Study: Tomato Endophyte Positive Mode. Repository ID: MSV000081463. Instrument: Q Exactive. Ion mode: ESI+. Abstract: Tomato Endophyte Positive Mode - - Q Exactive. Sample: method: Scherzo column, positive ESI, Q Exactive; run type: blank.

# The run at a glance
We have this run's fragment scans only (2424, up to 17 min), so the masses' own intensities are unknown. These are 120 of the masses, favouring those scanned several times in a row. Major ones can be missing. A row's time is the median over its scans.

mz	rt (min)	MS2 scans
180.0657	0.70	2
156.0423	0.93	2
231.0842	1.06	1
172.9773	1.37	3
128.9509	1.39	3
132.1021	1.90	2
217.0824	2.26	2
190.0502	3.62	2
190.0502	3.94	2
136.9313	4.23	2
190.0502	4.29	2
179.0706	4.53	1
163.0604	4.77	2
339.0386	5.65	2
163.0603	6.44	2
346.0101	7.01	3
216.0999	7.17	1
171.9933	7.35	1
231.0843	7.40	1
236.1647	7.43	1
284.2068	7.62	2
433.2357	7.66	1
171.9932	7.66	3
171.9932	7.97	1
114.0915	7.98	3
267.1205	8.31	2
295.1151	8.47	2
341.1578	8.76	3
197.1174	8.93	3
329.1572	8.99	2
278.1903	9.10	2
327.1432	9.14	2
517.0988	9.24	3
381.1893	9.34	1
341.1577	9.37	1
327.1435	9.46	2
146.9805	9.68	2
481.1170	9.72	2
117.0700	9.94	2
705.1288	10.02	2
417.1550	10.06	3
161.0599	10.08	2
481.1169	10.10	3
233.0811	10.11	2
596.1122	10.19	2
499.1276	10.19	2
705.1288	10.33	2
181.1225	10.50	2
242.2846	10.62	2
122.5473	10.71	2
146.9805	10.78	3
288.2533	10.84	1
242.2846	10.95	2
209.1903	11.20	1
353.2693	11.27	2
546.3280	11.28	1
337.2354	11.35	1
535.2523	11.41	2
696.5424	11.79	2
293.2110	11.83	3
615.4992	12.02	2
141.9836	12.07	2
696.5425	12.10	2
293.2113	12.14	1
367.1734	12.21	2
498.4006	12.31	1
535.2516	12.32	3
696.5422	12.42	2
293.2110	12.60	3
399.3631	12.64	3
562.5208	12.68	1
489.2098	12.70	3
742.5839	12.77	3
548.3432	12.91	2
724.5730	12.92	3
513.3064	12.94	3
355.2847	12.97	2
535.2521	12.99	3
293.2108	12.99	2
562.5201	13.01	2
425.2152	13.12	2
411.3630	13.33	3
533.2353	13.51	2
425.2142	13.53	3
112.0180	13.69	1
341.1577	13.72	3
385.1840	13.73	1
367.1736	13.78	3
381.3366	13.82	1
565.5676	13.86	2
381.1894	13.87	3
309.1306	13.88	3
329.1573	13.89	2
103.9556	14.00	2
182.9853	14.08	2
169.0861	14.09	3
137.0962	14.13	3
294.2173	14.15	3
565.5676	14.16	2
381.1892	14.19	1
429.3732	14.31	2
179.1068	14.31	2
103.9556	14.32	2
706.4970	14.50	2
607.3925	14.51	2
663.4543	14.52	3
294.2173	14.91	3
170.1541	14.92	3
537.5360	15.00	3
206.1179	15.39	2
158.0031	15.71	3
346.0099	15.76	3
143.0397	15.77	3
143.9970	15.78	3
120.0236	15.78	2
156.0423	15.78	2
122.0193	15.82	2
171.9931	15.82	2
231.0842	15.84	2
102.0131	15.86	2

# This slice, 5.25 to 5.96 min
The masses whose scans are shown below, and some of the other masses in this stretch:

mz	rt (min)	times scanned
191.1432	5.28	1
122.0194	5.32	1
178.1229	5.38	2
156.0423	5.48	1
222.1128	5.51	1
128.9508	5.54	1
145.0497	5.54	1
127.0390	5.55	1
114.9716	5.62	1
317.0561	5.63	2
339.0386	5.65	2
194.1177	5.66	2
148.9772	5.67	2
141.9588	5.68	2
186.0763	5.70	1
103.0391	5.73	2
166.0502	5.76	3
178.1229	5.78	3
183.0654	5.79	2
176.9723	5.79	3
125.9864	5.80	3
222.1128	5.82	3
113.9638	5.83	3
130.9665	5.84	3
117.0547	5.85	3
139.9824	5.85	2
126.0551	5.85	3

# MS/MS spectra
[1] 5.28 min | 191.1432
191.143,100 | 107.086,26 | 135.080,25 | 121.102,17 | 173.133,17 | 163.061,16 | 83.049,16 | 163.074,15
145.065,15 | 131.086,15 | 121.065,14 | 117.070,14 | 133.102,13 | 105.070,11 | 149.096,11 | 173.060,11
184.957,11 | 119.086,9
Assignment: Composition C13H19O+; not identified further. (p = 1.00).
Fragment ions:
  83.049 = C5H7O+ (C8H12 lost)
  105.070 = C8H9+ (C5H10O lost)
  107.086 = C8H11+ (C5H8O lost)
  117.070 = C9H9+ (C4H10O lost)
  119.086 = C9H11+ (C4H8O lost)
  121.065 = C8H9O+ (C5H10 lost)
  121.102 = C9H13+ (C4H6O lost)
  131.086 = C10H11+ (C3H8O lost)
  133.102 = C10H13+ (C3H6O lost)
  135.080 = C9H11O+ (C4H8 lost)
  149.096 = C10H13O+ (C3H6 lost)
  173.133 = C13H17+ (H2O lost)
  191.143 = C13H19O+ (precursor)

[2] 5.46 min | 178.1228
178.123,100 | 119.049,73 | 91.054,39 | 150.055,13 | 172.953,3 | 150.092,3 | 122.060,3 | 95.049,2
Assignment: Composition C11H16NO+; not identified further. (p = 1.00).
Fragment ions:
  91.054 = C7H7+ (C4H9NO lost)
  119.049 = C8H7O+ (C3H9N lost)
  150.092 = C9H12NO+ (C2H4 lost)
  178.123 = C11H16NO+ (precursor)

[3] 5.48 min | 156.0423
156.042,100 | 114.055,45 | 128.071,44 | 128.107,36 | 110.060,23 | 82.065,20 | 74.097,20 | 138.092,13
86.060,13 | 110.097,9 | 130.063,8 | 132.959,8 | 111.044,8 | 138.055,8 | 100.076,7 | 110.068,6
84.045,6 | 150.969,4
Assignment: Low-mass fragments fit 84.045 C4H6NO+.

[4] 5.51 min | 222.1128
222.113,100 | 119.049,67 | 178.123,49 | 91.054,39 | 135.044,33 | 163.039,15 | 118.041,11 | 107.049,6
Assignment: Composition C12H16NO3+; not identified further. (p = 1.00).
Fragment ions:
  91.054 = C7H7+ (C5H9NO3 lost)
  107.049 = C7H7O+ (C5H9NO2 lost)
  118.041 = C8H6O+•
  119.049 = C8H7O+ (C4H9NO2 lost)
  135.044 = C8H7O2+ (C4H9NO lost)
  163.039 = C9H7O3+ (C3H9N lost)
  178.123 = C11H16NO+ (CO2 lost)
  222.113 = C12H16NO3+ (precursor)

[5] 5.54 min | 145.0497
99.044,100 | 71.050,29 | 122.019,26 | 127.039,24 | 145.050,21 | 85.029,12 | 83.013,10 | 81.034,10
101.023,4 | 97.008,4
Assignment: Composition C6H9O4+; not identified further. (p = 1.00).
Fragment ions:
  71.050 = C4H7O+ (C2H2O3 lost)
  81.034 = C5H5O+ (CH2O2 + H2O lost)
  83.013 = C4H3O2+ (C2H6O2 lost)
  85.029 = C4H5O2+ (C2H4O2 lost)
  99.044 = C5H7O2+ (CH2O2 lost)
  101.023 = C4H5O3+ (C2H4O lost)
  127.039 = C6H7O3+ (H2O lost)
  145.050 = C6H9O4+ (precursor)

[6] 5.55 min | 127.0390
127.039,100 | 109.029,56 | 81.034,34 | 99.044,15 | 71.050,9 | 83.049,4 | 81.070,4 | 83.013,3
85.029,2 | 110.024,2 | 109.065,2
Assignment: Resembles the [M+H-H2O]+ spectrum of 3,4-dihydroxyphenylglycol (OCC(O)c1ccc(O)c(O)c1, m/z 153.0546); the precursor differs by -C2H2. Ion formula C6H7O3+. The formula is firmer than the structure.
Fragment ions:
  71.050 = C4H7O+ (C2O2 lost)
  81.034 = C5H5O+ (CH2O2 lost)
  83.013 = C4H3O2+ (C2H4O lost)
  83.049 = C5H7O+ (CO2 lost)
  85.029 = C4H5O2+ (C2H2O lost)
  99.044 = C5H7O2+ (CO lost)
  109.029 = C6H5O2+ (H2O lost)
  127.039 = C6H7O3+ (precursor)

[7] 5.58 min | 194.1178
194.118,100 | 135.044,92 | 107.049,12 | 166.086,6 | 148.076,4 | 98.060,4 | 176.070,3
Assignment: Composition C11H16NO2+; not identified further. (p = 1.00).
Fragment ions:
  107.049 = C7H7O+ (C4H9NO lost)
  135.044 = C8H7O2+ (C3H9N lost)
  148.076 = C9H10NO+ (C2H6O lost)
  166.086 = C9H12NO2+ (C2H4 lost)
  194.118 = C11H16NO2+ (precursor)

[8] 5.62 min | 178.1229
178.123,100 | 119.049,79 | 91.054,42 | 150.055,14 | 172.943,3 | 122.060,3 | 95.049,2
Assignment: Composition C11H16NO+; not identified further. (p = 1.00).
Fragment ions:
  91.054 = C7H7+ (C4H9NO lost)
  119.049 = C8H7O+ (C3H9N lost)
  178.123 = C11H16NO+ (precursor)

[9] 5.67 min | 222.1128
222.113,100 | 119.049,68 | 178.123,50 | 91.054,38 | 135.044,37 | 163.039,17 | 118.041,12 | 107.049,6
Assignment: Composition C12H16NO3+; not identified further. (p = 1.00).
Fragment ions:
  91.054 = C7H7+ (C5H9NO3 lost)
  107.049 = C7H7O+ (C5H9NO2 lost)
  118.041 = C8H6O+•
  119.049 = C8H7O+ (C4H9NO2 lost)
  135.044 = C8H7O2+ (C4H9NO lost)
  163.039 = C9H7O3+ (C3H9N lost)
  178.123 = C11H16NO+ (CO2 lost)
  222.113 = C12H16NO3+ (precursor)

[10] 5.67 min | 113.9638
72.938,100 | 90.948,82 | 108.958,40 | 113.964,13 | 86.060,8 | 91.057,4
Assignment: Likely iron adduct ion: FeC2H4NO+. (p = 0.97)

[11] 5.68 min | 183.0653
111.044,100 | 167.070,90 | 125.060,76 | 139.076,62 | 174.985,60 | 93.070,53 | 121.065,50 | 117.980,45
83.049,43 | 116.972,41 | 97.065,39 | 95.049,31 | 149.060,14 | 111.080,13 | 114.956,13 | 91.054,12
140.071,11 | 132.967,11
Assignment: Composition C9H11O4+; not identified further. (p = 1.00).
Fragment ions:
  83.049 = C5H7O+ (C4H4O3 lost)
  91.054 = C7H7+ (C2H4O4 lost)
  93.070 = C7H9+ (C2H2O4 lost)
  95.049 = C6H7O+ (C3H4O3 lost)
  97.065 = C6H9O+ (C3H2O3 lost)
  111.044 = C6H7O2+ (C3H4O2 lost)
  111.080 = C7H11O+ (C2O3 lost)
  121.065 = C8H9O+ (CH2O3 lost)
  125.060 = C7H9O2+ (C2H2O2 lost)
  139.076 = C8H11O2+ (CO2 lost)

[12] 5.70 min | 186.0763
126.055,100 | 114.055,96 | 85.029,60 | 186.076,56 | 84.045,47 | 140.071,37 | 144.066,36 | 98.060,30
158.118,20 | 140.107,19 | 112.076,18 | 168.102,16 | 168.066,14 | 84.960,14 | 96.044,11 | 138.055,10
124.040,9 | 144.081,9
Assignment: Composition C8H12NO4+; not identified further. (p = 1.00).
Fragment ions:
  84.045 = C4H6NO+ (C4H6O3 lost)
  85.029 = C4H5O2+ (C4H7NO2 lost)
  96.044 = C5H6NO+ (C3H6O3 lost)
  98.060 = C5H8NO+ (C3H4O3 lost)
  112.076 = C6H10NO+ (C2H2O3 lost)
  114.055 = C5H8NO2+ (C3H4O2 lost)
  124.040 = C6H6NO2+ (C2H6O2 lost)
  126.055 = C6H8NO2+ (C2H4O2 lost)
  138.055 = C7H8NO2+ (CH4O2 lost)
  140.071 = C7H10NO2+ (CH2O2 lost)
  144.066 = C6H10NO3+ (C2H2O lost)
  168.066 = C8H10NO3+ (H2O lost)
  186.076 = C8H12NO4+ (precursor)

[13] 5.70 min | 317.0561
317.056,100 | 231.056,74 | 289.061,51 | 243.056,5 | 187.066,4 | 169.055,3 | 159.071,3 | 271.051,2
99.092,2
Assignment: Losses from the precursor: CO to 289.061, C3H2O3 to 231.056. Tentative formulas, best first: C13H14N2NaO4S+, score 0.15; C10H13N4O6S+, score 0.13.

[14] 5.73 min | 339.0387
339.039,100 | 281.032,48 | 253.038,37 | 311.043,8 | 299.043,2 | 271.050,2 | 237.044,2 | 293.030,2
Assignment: Likely metal adduct ion. (p = 0.63)

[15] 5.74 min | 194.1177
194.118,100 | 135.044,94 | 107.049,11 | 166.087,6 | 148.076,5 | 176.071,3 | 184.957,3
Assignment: Composition C11H16NO2+; not identified further. (p = 1.00).
Fragment ions:
  107.049 = C7H7O+ (C4H9NO lost)
  135.044 = C8H7O2+ (C3H9N lost)
  148.076 = C9H10NO+ (C2H6O lost)
  166.087 = C9H12NO2+ (C2H4 lost)
  194.118 = C11H16NO2+ (precursor)

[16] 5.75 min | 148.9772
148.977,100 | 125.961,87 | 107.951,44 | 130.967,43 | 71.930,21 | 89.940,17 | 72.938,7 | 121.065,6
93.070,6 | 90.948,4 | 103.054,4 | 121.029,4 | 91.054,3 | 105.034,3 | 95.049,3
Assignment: Likely iron adduct ion: FeC2H7NO3+. (p = 0.97)

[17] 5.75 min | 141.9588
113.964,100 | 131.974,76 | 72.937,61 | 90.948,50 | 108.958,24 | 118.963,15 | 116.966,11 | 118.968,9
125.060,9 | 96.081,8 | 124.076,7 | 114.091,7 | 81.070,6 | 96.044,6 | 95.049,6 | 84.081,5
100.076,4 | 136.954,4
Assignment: Likely inorganic or metal-containing ion. (p = 0.80)

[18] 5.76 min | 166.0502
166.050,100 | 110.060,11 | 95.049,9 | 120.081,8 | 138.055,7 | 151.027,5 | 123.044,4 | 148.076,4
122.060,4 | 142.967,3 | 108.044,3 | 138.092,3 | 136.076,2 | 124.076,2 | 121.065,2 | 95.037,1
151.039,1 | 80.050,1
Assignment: Ion C8H8NO3+, likely [M+H]+ of C8H7NO3; structure open. (p = 0.86).
Fragment ions:
  80.050 = C5H6N+ (C3H2O3 lost)
  95.037 = C5H5NO+•
  95.049 = C6H7O+ (C2HNO2 lost)
  108.044 = C6H6NO+ (C2H2O2 lost)
  110.060 = C6H8NO+ (C2O2 lost)
  122.060 = C7H8NO+ (CO2 lost)
  123.044 = C7H7O2+ (HNCO lost)
  138.055 = C7H8NO2+ (CO lost)
  151.027 = C7H5NO3+•
  166.050 = C8H8NO3+ (precursor)
Possible structures for C8H7NO3 [M+H]+ (probability):
  Coixol, COc1ccc2nc(O)oc2c1 0.45
  5-methoxy-3H-1,3-benzoxazol-2-one, COc1ccc2oc(=O)[nH]c2c1 0.11
  other 0.44

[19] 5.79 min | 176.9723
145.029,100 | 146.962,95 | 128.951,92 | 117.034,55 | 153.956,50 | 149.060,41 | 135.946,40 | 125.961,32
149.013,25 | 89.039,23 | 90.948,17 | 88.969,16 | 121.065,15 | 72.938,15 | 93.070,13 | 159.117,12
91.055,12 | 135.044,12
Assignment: Likely iron adduct ion: FeC4H6N2ONa+. (p = 0.93)

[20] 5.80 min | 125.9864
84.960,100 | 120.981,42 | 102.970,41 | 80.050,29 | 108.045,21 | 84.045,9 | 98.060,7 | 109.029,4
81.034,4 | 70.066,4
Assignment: Likely calcium adduct ion: CaC3H4NO2+. (p = 0.65)

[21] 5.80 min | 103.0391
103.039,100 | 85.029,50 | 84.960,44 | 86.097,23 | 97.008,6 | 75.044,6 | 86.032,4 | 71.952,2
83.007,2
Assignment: Losses from the precursor: H2O to 85.029, CO to 75.044. Low-mass fragments fit 85.029 C4H5O2+, 75.044 C3H7O2+.

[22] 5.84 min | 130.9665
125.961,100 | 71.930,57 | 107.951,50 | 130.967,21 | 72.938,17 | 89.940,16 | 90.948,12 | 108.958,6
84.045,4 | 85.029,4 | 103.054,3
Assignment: Likely inorganic or metal-containing ion. (p = 0.80)

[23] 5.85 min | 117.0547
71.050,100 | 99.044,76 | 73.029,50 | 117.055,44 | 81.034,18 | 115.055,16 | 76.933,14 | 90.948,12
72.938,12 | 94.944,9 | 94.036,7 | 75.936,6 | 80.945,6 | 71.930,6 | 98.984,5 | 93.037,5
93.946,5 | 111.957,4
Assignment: Ion C5H9O3+, likely [M+H]+ of C5H8O3; structure open. (p = 0.73).
Fragment ions:
  71.050 = C4H7O+ (CH2O2 lost)
  73.029 = C3H5O2+ (C2H4O lost)
  81.034 = C5H5O+ (2 H2O lost)
  99.044 = C5H7O2+ (H2O lost)
  117.055 = C5H9O3+ (precursor)

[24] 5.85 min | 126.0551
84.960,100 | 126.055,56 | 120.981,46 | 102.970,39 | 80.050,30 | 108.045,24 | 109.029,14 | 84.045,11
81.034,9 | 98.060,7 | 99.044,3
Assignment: Ion C6H8NO2+, likely [M+H]+ of C6H7NO2; structure open. Some main peaks are unassigned, so the spectrum may be mixed.

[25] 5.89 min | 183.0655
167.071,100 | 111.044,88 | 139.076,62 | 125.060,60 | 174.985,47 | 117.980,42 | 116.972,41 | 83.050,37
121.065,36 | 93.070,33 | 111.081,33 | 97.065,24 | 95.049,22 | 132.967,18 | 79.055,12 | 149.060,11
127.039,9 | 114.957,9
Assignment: Composition C9H11O4+; not identified further. (p = 1.00).
Fragment ions:
  79.055 = C6H7+ (C3H4O4 lost)
  83.050 = C5H7O+ (C4H4O3 lost)
  93.070 = C7H9+ (C2H2O4 lost)
  95.049 = C6H7O+ (C3H4O3 lost)
  97.065 = C6H9O+ (C3H2O3 lost)
  111.044 = C6H7O2+ (C3H4O2 lost)
  111.081 = C7H11O+ (C2O3 lost)
  121.065 = C8H9O+ (CH2O3 lost)
  125.060 = C7H9O2+ (C2H2O2 lost)
  127.039 = C6H7O3+ (C3H4O lost)
  139.076 = C8H11O2+ (CO2 lost)

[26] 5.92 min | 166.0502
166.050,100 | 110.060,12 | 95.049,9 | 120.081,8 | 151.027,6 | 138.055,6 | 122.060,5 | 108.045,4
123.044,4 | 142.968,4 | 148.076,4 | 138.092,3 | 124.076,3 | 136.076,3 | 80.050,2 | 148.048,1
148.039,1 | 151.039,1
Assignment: Ion C8H8NO3+, likely [M+H]+ of C8H7NO3; structure open. (p = 0.86).
Fragment ions:
  80.050 = C5H6N+ (C3H2O3 lost)
  95.049 = C6H7O+ (C2HNO2 lost)
  108.045 = C6H6NO+ (C2H2O2 lost)
  110.060 = C6H8NO+ (C2O2 lost)
  122.060 = C7H8NO+ (CO2 lost)
  123.044 = C7H7O2+ (HNCO lost)
  138.055 = C7H8NO2+ (CO lost)
  148.039 = C8H6NO2+ (H2O lost)
  151.027 = C7H5NO3+•
  166.050 = C8H8NO3+ (precursor)
Possible structures for C8H7NO3 [M+H]+ (probability):
  Coixol, COc1ccc2nc(O)oc2c1 0.45
  5-methoxy-3H-1,3-benzoxazol-2-one, COc1ccc2oc(=O)[nH]c2c1 0.11
  other 0.44

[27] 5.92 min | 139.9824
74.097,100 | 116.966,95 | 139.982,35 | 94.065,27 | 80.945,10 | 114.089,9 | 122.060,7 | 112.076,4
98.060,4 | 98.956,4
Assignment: Likely inorganic or metal-containing ion. A better scan would help confirm this. (p = 0.78)

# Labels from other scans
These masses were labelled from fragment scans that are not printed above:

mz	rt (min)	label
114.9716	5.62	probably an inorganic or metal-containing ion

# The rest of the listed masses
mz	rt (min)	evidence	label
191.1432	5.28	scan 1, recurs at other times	C13H19O+ (perhaps background, or a peak's tail)
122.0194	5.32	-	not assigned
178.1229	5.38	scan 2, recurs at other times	C11H16NO+ (perhaps background, or a peak's tail)
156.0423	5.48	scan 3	not assigned
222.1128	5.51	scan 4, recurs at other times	C12H16NO3+ (perhaps background, or a peak's tail)
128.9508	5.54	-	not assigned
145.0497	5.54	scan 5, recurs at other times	C6H9O4+ (perhaps background, or a peak's tail)
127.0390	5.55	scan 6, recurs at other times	C6H7O3+ (perhaps background, or a peak's tail)
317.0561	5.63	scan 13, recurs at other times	not assigned (perhaps background, or a peak's tail)
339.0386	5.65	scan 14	probably a metal adduct ion
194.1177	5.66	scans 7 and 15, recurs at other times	C11H16NO2+ (perhaps background, or a peak's tail)
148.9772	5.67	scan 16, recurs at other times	probably an iron adduct ion (perhaps background, or a peak's tail)
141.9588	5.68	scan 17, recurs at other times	probably an inorganic or metal-containing ion (perhaps background, or a peak's tail)
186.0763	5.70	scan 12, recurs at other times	C8H12NO4+ (perhaps background, or a peak's tail)
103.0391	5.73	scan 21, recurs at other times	not assigned (perhaps background, or a peak's tail)
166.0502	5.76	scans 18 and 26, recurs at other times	probably C8H7NO3 [M+H]+ (perhaps background, or a peak's tail)
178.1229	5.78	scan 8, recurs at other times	C11H16NO+ (perhaps background, or a peak's tail)
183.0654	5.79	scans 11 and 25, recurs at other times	C9H11O4+ (perhaps background, or a peak's tail)
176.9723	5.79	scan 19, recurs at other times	probably an iron adduct ion (perhaps background, or a peak's tail)
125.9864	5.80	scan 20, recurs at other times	probably a calcium adduct ion (perhaps background, or a peak's tail)
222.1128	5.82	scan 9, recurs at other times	C12H16NO3+ (perhaps background, or a peak's tail)
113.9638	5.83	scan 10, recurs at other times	probably an iron adduct ion (perhaps background, or a peak's tail)
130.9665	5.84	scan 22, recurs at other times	probably an inorganic or metal-containing ion (perhaps background, or a peak's tail)
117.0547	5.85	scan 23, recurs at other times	probably C5H8O3 [M+H]+ (perhaps background, or a peak's tail)
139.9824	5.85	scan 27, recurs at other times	probably an inorganic or metal-containing ion (perhaps background, or a peak's tail)
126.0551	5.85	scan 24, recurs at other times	probably C6H7NO2 [M+H]+ (the spectrum may be mixed) (perhaps background, or a peak's tail)